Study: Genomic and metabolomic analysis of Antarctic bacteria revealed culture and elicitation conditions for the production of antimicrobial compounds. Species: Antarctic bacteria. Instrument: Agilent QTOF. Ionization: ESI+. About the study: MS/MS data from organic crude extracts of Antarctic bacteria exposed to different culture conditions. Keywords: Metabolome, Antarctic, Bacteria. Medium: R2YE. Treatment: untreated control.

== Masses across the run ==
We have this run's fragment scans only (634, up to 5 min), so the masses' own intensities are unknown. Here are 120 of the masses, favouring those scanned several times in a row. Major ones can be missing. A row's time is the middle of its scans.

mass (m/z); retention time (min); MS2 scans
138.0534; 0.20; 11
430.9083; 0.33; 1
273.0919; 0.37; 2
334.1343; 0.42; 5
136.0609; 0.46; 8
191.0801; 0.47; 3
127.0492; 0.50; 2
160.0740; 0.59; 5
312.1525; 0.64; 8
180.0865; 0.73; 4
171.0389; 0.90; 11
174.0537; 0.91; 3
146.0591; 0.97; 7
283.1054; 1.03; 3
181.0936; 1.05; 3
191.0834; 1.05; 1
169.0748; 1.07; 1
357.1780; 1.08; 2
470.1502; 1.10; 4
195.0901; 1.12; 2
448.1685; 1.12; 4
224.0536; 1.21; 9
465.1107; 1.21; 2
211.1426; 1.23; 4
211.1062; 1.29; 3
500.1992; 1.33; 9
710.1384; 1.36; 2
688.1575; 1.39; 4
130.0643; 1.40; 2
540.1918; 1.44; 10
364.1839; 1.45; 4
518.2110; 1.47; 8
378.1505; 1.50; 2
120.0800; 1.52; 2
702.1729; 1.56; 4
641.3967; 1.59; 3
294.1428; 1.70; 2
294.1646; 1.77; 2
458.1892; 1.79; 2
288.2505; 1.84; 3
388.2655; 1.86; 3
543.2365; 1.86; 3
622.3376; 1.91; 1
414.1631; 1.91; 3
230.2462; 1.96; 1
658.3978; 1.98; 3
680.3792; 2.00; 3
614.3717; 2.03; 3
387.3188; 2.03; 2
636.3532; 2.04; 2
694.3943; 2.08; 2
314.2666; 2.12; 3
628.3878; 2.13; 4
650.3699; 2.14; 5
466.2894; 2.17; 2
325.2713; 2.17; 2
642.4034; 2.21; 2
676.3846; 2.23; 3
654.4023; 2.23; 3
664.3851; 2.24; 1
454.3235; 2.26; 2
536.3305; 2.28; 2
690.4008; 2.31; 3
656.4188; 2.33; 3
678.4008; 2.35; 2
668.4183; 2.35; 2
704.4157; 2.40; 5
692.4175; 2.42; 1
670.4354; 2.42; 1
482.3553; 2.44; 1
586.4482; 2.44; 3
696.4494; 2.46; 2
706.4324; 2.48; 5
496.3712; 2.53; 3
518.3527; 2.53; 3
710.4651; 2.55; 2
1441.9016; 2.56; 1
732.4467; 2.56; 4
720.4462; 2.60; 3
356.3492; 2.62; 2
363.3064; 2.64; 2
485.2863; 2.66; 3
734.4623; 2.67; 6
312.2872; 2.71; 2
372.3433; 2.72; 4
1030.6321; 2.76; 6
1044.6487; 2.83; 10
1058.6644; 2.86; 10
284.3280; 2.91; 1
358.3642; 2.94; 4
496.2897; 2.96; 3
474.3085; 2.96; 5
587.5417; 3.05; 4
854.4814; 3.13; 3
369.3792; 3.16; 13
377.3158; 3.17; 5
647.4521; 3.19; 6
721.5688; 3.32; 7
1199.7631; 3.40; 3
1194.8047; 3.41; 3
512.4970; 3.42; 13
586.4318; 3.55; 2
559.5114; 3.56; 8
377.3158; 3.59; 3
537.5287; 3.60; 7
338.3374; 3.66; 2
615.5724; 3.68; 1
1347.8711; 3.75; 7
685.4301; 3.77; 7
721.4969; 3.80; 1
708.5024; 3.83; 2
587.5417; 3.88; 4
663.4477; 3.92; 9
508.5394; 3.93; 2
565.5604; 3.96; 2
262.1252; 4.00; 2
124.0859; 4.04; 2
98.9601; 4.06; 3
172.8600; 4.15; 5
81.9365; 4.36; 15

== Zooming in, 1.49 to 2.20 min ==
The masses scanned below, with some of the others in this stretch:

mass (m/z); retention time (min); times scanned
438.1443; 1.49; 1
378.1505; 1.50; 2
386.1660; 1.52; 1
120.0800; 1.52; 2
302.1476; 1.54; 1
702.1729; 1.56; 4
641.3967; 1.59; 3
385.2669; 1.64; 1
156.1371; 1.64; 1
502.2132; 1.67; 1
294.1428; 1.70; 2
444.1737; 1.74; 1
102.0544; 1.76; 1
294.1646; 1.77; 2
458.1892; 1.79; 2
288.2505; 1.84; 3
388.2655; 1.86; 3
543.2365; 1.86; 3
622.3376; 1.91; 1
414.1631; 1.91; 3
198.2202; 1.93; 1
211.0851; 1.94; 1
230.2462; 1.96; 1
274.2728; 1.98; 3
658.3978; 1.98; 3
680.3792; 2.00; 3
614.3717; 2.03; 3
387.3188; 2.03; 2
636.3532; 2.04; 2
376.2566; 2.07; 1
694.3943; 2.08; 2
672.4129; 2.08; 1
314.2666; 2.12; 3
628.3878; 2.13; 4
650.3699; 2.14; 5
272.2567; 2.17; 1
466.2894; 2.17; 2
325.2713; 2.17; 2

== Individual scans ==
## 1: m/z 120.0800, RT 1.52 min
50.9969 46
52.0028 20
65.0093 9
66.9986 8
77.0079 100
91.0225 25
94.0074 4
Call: Best ion formula, uncertain: C8H10N+. This scan alone may not settle the call. Much of the strong signal is not assigned to this ion.

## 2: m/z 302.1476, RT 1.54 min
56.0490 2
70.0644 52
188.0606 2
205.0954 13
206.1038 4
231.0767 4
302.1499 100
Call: Ion C16H20N3O3+, likely [M+H]+ of C16H19N3O3; structure open. (p = 0.79).
Ranked candidates for C16H19N3O3 [M+H]+: prolyltryptophan, O=C(O)C(Cc1c[nH]c2ccccc12)NC(=O)C1CCCN1: 34%; not listed: 66%
Peak assignments: 70.0644 = C4H8N+; 205.0954 = C11H13N2O2+; 231.0767 = C12H11N2O3+; 302.1499 = precursor

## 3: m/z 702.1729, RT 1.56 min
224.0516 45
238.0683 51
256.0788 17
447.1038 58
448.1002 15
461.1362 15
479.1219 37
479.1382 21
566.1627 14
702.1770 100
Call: Ion C31H32N3O16+, likely [M+H]+ of C31H31N3O16; structure open. This scan alone may not settle the call. (p = 0.90).
Ranked candidates for C31H31N3O16 [M+H]+: COC(=O)C(COC(=O)C(COC(=O)C(CO)NC(=O)c1cccc(O)c1O)NC(=O)c1cccc(O)c1O)NC(=O)c1cccc(O)c1O (in silico): 18%; not listed: 82%
Peak assignments: 224.0516 = C5H10N3O7+; 479.1219 = C28H19N2O6+; 702.1770 = precursor

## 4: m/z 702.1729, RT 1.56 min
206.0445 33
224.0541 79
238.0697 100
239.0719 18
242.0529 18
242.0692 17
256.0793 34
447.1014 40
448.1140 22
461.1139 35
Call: Best ion formula, uncertain: C31H32N3O16+. (p = 0.58).
Ranked candidates for C31H31N3O16 [M+H]+: COC(=O)C(COC(=O)C(COC(=O)C(CO)NC(=O)c1cccc(O)c1O)NC(=O)c1cccc(O)c1O)NC(=O)c1cccc(O)c1O (in silico): 11%; COc1c(O)cccc1C(=O)NC(COC(=O)C(COC(=O)C(CO)NC(=O)c1cccc(O)c1O)NC(=O)c1cccc(O)c1O)C(=O)O (in silico): 3%; not listed: 86%
Peak assignments: 206.0445 = C10H8NO4+; 224.0541 = C10H10NO5+; 238.0697 = C11H12NO5+

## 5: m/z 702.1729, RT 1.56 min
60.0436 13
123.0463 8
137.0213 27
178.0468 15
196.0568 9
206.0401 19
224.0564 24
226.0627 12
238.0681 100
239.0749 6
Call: Ion C31H32N3O16+, likely [M+H]+ of C31H31N3O16; structure open. (p = 0.90).
Ranked candidates for C31H31N3O16 [M+H]+: COC(=O)C(COC(=O)C(COC(=O)C(CO)NC(=O)c1cccc(O)c1O)NC(=O)c1cccc(O)c1O)NC(=O)c1cccc(O)c1O (in silico): 22%; not listed: 78%
Peak assignments: 60.0436 = C2H6NO+; 196.0568 = C4H10N3O6+; 206.0401 = C5H8N3O6+; 224.0564 = C10H10NO5+; 239.0749 = C8H15O8+

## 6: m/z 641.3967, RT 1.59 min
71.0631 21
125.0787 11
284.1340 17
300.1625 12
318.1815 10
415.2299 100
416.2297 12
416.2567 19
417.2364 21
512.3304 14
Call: No confident match or formula.

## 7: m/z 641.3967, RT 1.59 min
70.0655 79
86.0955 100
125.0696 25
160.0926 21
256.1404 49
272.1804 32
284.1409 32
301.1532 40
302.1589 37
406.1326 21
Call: Low-mass fragments fit 86.0955 C5H12N+, 70.0655 C4H8N+. Possible markers: 86.0955 (leucine or isoleucine immonium), 70.0655 (proline immonium).

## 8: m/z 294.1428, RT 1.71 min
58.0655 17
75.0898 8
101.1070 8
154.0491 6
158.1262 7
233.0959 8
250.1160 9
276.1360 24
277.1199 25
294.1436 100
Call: Tentative formulas, best first: C14H20N3O4+ 0.88. Top candidate: [M+H]+ of C14H19N3O4. If C14H20N3O4+: fragments: 277.1199 C14H17N2O4+, 276.1360 C14H18N3O3+, 250.1160 C12H16N3O3+, 154.0491 C7H8NO3+, 101.1070 C5H13N2+, 75.0898 C3H11N2+, 58.0655 C3H8N+.

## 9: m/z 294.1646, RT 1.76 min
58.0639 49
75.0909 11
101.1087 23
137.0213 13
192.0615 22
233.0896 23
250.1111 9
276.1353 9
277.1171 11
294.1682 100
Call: Low-mass fragments fit 75.0909 C3H11N2+, 58.0639 C3H8N+.

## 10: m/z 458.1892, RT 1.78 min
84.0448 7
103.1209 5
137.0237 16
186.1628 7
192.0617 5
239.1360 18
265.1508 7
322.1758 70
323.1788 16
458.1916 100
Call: Ion C23H28N3O7+, likely [M+H]+ of C23H27N3O7; structure open. (p = 0.93).
Ranked candidates for C23H27N3O7 [M+H]+: CC1OC(c2cccc(O)c2O)=NC1C(=O)NCCCCCNC(=O)c1cccc(O)c1O (in silico): 21%; not listed: 79%
Peak assignments: 84.0448 = C4H6NO+; 137.0237 = C7H5O3+; 192.0617 = C5H10N3O5+; 322.1758 = C16H24N3O4+; 458.1916 = precursor

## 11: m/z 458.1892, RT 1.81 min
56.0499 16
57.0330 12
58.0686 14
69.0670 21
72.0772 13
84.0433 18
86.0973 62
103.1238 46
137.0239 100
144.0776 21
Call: Ion C23H28N3O7+, likely [M+H]+ of C23H27N3O7; structure open. This scan alone may not settle the call. (p = 0.90).
Ranked candidates for C23H27N3O7 [M+H]+: CC1OC(c2cccc(O)c2O)=NC1C(=O)NCCCCCNC(=O)c1cccc(O)c1O (in silico): 17%; not listed: 83%
Peak assignments: 56.0499 = C3H6N+; 57.0330 = C3H5O+; 84.0433 = C4H6NO+; 86.0973 = C5H12N+; 103.1238 = C5H15N2+; 137.0239 = C7H5O3+

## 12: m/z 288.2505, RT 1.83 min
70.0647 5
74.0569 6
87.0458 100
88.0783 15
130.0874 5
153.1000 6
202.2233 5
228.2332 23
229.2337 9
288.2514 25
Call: Best ion formula, uncertain: C16H34NO3+. Much of the strong signal is not assigned to this ion.

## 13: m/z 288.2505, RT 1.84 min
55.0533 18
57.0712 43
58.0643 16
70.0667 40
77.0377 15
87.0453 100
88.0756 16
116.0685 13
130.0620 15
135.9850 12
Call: The ion is C16H34NO3+. This scan alone may not settle the call. (p = 0.96).
Peak assignments: 55.0533 = C4H7+; 57.0712 = C4H9+; 58.0643 = C3H8N+; 77.0377 = C6H5+; 87.0453 = C4H7O2+; 88.0756 = C4H10NO+

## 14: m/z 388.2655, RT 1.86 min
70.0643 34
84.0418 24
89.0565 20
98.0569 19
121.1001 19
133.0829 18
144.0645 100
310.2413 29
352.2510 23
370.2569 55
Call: Neutral losses: H2O to 370.2569. Low-mass fragments fit 70.0643 C4H8N+. Possible markers: 70.0643 (proline immonium).

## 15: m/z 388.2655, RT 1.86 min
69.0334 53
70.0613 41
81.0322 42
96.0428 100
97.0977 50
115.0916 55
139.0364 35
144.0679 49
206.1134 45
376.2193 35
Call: Unknown.

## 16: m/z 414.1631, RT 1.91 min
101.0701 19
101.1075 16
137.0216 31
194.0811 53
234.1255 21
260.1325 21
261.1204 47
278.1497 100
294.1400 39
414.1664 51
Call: Low-mass fragments fit 101.1075 C5H13N2+, 101.0701 C4H9N2O+.

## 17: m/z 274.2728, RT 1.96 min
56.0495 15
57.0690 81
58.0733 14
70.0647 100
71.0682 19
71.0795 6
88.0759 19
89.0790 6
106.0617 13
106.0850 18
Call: The ion is C16H36NO2+. (p = 0.99).
Ranked candidates: Lauryldiethanolamine, CCCCCCCCCCCCN(CCO)CCO as [M+H]+: 32%; 2-[2-ethyldecyl(2-hydroxyethyl)amino]ethanol, CCCCCCCCC(CC)CN(CCO)CCO as [M+H]+: 5%; Palmitic acid, CCCCCCCCCCCCCCCC(=O)O as [M+NH4]+: 4%; not listed: 59%
Peak assignments: 56.0495 = C3H6N+; 57.0690 = C4H9+; 70.0647 = C4H8N+; 88.0759 = C4H10NO+; 106.0850 = C4H12NO2+

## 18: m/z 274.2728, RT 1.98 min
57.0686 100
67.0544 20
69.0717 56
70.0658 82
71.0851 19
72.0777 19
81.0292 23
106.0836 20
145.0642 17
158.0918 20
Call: The ion is C16H36NO2+. (p = 0.99). Likely class: Fatty Acyls.
Peak assignments: 57.0686 = C4H9+; 67.0544 = C5H7+; 70.0658 = C4H8N+; 71.0851 = C5H11+

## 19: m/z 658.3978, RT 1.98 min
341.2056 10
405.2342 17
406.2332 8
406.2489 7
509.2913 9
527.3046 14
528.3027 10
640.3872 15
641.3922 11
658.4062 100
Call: Best ion formula, uncertain: C31H56N5O10+. Another ion of the same compound would help confirm this. (p = 0.56).
Peak assignments: 341.2056 = C17H29N2O5+; 406.2332 = C21H32N3O5+; 640.3872 = C31H54N5O9+; 658.4062 = precursor

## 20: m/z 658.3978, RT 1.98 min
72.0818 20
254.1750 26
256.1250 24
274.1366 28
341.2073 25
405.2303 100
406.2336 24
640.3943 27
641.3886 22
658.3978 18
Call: Best ion formula, uncertain: C31H56N5O10+. Another ion of the same compound would help confirm this. (p = 0.54).
Peak assignments: 72.0818 = C4H10N+; 254.1750 = C14H24NO3+; 256.1250 = C6H18N5O6+; 405.2303 = C17H33N4O7+; 640.3943 = C31H54N5O9+; 658.3978 = precursor

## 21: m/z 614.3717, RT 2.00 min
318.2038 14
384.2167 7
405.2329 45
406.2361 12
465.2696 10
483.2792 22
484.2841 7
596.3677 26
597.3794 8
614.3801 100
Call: Ion C29H52N5O9+, likely [M+H]+ of C29H51N5O9; structure open. (p = 0.81).
Ranked candidates for C29H51N5O9 [M+H]+: Stephensiolide B, CCCCCCCC(=O)NC1C(=O)NC(CO)C(=O)NC(CO)C(=O)NC(C(C)C)C(=O)NC(C(C)CC)C(=O)OC1C: 15%; not listed: 85%
Peak assignments: 596.3677 = C29H50N5O8+; 614.3801 = precursor

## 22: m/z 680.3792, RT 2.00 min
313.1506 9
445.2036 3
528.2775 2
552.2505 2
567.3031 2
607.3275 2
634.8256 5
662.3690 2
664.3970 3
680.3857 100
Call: Best ion formula, uncertain: C31H55N5NaO10+. This scan alone may not settle the call. (p = 0.70).
Peak assignments: 552.2505 = C24H39N3NaO10+; 662.3690 = C31H53N5NaO9+; 680.3857 = precursor

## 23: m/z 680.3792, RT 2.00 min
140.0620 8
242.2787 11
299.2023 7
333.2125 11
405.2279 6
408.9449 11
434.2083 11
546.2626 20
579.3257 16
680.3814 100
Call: Best ion formula, uncertain: C31H55N5NaO10+. This scan alone may not settle the call. (p = 0.70).
Peak assignments: 546.2626 = C27H41NNaO9+; 680.3814 = precursor

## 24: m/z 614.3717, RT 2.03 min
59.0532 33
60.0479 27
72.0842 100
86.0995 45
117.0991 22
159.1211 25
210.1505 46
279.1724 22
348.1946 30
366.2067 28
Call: Best ion formula, uncertain: C29H52N5O9+. This scan alone may not settle the call.

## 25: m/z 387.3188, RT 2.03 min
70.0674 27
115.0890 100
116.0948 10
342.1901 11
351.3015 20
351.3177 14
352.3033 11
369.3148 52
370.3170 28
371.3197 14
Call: Ion C21H43N2O4+, likely [M+H]+ of C21H42N2O4; structure open.

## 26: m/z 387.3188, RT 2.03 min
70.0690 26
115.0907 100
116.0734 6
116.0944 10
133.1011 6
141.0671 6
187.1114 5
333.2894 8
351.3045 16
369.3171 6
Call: Best ion formula, uncertain: C21H43N2O4+. This scan alone may not settle the call. Much of the strong signal is not assigned to this ion.

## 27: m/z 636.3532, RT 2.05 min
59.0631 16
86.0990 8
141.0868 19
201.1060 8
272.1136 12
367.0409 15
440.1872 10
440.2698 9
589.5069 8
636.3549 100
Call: Elutes with scan 21, and together they fit one molecule, C29H51N5O9, as [M+H]+ there and [M+Na]+ here. That would make the ion C29H51N5NaO9+.

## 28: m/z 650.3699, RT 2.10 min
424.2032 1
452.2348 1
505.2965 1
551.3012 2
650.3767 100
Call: Ion C30H53N5NaO9+, likely [M+Na]+ of C30H53N5O9; structure open. This scan alone may not settle the call. (p = 0.91)

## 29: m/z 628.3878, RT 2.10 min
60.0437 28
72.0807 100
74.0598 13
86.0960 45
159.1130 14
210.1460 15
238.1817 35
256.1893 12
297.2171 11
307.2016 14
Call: Comes out with scan 28, and together they fit one molecule, C30H53N5O9, as [M+Na]+ there and [M+H]+ here. That would make the ion C30H54N5O9+.
Ranked candidates for C30H53N5O9 [M+H]+: Stephensiolide C, CCCCCCCCCC(=O)NC1C(=O)NC(CO)C(=O)NC(CO)C(=O)NC(C(C)C)C(=O)NC(C(C)C)C(=O)OC1C: 24%; not listed: 76%
Peak assignments: 60.0437 = C2H6NO+; 72.0807 = C4H10N+; 74.0598 = C3H8NO+; 86.0960 = C5H12N+; 159.1130 = C7H15N2O2+; 238.1817 = C14H24NO2+; 256.1893 = C14H26NO3+; 297.2171 = C16H29N2O3+

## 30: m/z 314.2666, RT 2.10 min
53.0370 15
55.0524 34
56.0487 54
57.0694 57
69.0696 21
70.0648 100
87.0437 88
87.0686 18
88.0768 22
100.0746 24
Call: The ion is C18H36NO3+. (p = 0.99).
Peak assignments: 53.0370 = C4H5+; 55.0524 = C4H7+; 56.0487 = C3H6N+; 57.0694 = C4H9+; 69.0696 = C5H9+; 70.0648 = C4H8N+; 87.0437 = C4H7O2+; 88.0768 = C4H10NO+; 100.0746 = C5H10NO+

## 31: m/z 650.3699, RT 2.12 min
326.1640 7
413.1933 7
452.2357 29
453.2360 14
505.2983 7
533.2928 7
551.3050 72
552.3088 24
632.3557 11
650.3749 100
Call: Ion C30H53N5NaO9+, likely [M+Na]+ of C30H53N5O9; structure open. This scan alone may not settle the call. (p = 0.90).
Peak assignments: 453.2360 = C21H33N4O7+; 632.3557 = C30H51N5NaO8+; 650.3749 = precursor

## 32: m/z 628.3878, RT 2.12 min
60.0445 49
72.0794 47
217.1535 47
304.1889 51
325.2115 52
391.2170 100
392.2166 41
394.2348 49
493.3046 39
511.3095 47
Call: Elutes with scan 28, and the two masses fit one molecule, C30H53N5O9, as [M+Na]+ there and [M+H]+ here. So this ion is probably C30H54N5O9+.
Ranked candidates for C30H53N5O9 [M+H]+: Stephensiolide C, CCCCCCCCCC(=O)NC1C(=O)NC(CO)C(=O)NC(CO)C(=O)NC(C(C)C)C(=O)NC(C(C)C)C(=O)OC1C: 33%; not listed: 67%
Peak assignments: 60.0445 = C2H6NO+; 72.0794 = C4H10N+; 217.1535 = C10H21N2O3+; 304.1889 = C18H26NO3+; 325.2115 = C17H29N2O4+; 391.2170 = C16H31N4O7+; 394.2348 = C20H32N3O5+; 511.3095 = C25H43N4O7+

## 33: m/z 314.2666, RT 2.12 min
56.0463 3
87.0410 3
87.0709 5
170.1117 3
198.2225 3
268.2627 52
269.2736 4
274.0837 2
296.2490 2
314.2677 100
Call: Best ion formula, uncertain: C18H36NO3+. (p = 0.81).
Ranked candidates for C18H35NO3 [M+H]+: 2-(2-oxopentadecylamino)propanoic acid, CCCCCCCCCCCCCC(=O)CNC(C)C(=O)O: 13%; 2-morpholin-4-yltetradecanoic acid, CCCCCCCCCCCCC(C(=O)O)N1CCOCC1: 4%; 2-acetamidohexadecanoic acid, CCCCCCCCCCCCCCC(NC(C)=O)C(=O)O: 3%; not listed: 80%
Peak assignments: 198.2225 = C13H28N+; 268.2627 = C17H34NO+; 314.2677 = precursor

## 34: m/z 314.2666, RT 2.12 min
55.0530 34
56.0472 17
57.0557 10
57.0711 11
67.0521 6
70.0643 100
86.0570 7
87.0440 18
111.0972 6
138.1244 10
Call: Best ion formula, uncertain: C18H36NO3+. (p = 0.88).
Peak assignments: 55.0530 = C4H7+; 57.0711 = C4H9+; 70.0643 = C4H8N+; 87.0440 = C4H7O2+

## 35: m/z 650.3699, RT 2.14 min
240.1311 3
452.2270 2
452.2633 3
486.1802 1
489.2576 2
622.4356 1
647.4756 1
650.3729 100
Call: Best ion formula, uncertain: C30H53N5NaO9+. This scan alone may not settle the call. (p = 0.73).
Ranked candidates for C30H53N5O9 [M+Na]+: CCC(CC)NC(=O)NC(C(=O)NC(CC(=O)C(C)(C)C)C(=O)NC(CC(=O)O)C(=O)NC(CC(C)C)C(=O)O)C(C)(C)C: 24%; not listed: 76%

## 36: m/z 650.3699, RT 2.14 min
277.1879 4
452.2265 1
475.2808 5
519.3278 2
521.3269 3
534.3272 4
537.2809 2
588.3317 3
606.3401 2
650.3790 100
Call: Tentative formulas, best first: C31H56NO13+ 0.11. Neutral losses: C5H7NO3 to 521.3269.

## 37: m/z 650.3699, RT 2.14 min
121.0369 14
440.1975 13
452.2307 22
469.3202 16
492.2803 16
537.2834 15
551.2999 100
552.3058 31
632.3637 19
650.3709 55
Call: Ion C30H53N5NaO9+, likely [M+Na]+ of C30H53N5O9; structure open. This scan alone may not settle the call. (p = 0.88).
Peak assignments: 121.0369 = C4H6N2NaO+; 632.3637 = C30H51N5NaO8+; 650.3709 = precursor

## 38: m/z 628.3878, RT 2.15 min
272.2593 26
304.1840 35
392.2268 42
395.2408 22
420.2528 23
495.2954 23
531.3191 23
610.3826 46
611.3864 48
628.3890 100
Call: Comes out with scan 28, and together they fit one molecule, C30H53N5O9, as [M+Na]+ there and [M+H]+ here. So this ion is probably C30H54N5O9+.
Ranked candidates for C30H53N5O9 [M+H]+: Stephensiolide C, CCCCCCCCCC(=O)NC1C(=O)NC(CO)C(=O)NC(CO)C(=O)NC(C(C)C)C(=O)NC(C(C)C)C(=O)OC1C: 24%; not listed: 76%
Peak assignments: 272.2593 = C16H34NO2+; 304.1840 = C13H26N3O5+; 420.2528 = C27H34NO3+; 531.3191 = C28H43N4O6+; 610.3826 = C30H52N5O8+; 628.3890 = precursor

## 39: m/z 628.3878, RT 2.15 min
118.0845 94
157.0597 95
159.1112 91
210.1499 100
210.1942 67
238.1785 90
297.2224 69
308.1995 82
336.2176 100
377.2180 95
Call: Comes out with scan 28, and the two masses fit one molecule, C30H53N5O9, as [M+Na]+ there and [M+H]+ here. So this ion is probably C30H54N5O9+.
Ranked candidates for C30H53N5O9 [M+H]+: Stephensiolide C, CCCCCCCCCC(=O)NC1C(=O)NC(CO)C(=O)NC(CO)C(=O)NC(C(C)C)C(=O)NC(C(C)C)C(=O)OC1C: 24%; not listed: 76%
Peak assignments: 157.0597 = C6H9N2O3+; 210.1499 = C12H20NO2+; 210.1942 = C12H24N3+; 238.1785 = C14H24NO2+; 297.2224 = C21H29O+; 308.1995 = C21H26NO+

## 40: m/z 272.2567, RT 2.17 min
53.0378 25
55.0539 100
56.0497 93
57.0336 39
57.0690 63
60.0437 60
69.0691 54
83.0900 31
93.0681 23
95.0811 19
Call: The ion is C16H34NO2+. (p = 0.99).
Peak assignments: 53.0378 = C4H5+; 55.0539 = C4H7+; 56.0497 = C3H6N+; 57.0336 = C3H5O+; 57.0690 = C4H9+; 60.0437 = C2H6NO+; 69.0691 = C5H9+; 93.0681 = C7H9+

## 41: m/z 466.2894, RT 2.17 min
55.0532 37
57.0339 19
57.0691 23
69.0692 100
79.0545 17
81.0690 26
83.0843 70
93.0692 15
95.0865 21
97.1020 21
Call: The ion is C22H45NO7P+. (p = 0.98). Likely class: Glycerophospholipids.
Peak assignments: 55.0532 = C4H7+; 57.0339 = C3H5O+; 57.0691 = C4H9+; 69.0692 = C5H9+; 79.0545 = C6H7+; 81.0690 = C6H9+; 83.0843 = C6H11+; 93.0692 = C7H9+; 95.0865 = C7H11+; 97.1020 = C7H13+

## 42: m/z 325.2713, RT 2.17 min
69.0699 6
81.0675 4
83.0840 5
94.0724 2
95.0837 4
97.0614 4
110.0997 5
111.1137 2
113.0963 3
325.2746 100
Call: The ion is C20H37O3+. This scan alone may not settle the call.

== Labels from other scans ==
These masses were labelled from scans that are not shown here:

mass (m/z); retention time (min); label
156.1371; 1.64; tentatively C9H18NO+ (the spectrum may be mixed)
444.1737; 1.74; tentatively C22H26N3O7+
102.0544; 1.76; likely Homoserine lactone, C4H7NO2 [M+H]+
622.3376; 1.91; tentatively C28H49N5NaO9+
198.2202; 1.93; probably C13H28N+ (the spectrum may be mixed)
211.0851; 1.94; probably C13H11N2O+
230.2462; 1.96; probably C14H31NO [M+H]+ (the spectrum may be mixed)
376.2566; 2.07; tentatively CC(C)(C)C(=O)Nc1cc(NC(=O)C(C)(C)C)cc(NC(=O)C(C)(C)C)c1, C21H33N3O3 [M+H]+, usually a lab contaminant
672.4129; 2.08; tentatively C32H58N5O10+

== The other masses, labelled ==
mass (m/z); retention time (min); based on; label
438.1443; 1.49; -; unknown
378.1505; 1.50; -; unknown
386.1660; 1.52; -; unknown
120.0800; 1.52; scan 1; tentatively C8H10N+ (the spectrum may be mixed)
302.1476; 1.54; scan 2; probably C16H19N3O3 [M+H]+
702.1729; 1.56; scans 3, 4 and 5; probably C31H31N3O16 [M+H]+
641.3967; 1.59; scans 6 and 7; unknown
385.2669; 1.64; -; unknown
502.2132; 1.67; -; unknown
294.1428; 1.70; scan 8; unknown
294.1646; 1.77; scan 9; unknown
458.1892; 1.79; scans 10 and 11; probably C23H27N3O7 [M+H]+
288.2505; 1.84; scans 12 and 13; tentatively C16H34NO3+ (the spectrum may be mixed)
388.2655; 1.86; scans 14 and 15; unknown
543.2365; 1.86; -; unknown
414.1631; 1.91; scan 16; unknown
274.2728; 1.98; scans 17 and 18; C16H36NO2+
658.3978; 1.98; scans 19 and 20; tentatively C31H56N5O10+
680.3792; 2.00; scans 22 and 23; tentatively C31H55N5NaO10+
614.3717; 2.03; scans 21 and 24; probably C29H51N5O9 [M+H]+
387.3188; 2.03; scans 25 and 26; probably C21H42N2O4 [M+H]+
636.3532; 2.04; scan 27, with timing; probably [M+Na]+ of the molecule that gives 614.3717 (C29H51N5O9)
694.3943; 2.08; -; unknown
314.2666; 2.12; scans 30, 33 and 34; C18H36NO3+
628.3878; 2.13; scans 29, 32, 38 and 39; probably C30H53N5O9 [M+H]+
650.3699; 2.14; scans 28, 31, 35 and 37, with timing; probably [M+Na]+ of the molecule that gives 628.3878 (C30H53N5O9)
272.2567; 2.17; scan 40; C16H34NO2+
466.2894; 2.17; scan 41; C22H45NO7P+
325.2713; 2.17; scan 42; probably C20H37O3+

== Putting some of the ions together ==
- At 2.03 min, 2 masses probably come from one molecule, C29H51N5O9: 614.3717 [M+H]+ and 636.3532 [M+Na]+.
- At 2.13 min, 2 masses probably come from one molecule, C30H53N5O9: 628.3878 [M+H]+ and 650.3699 [M+Na]+.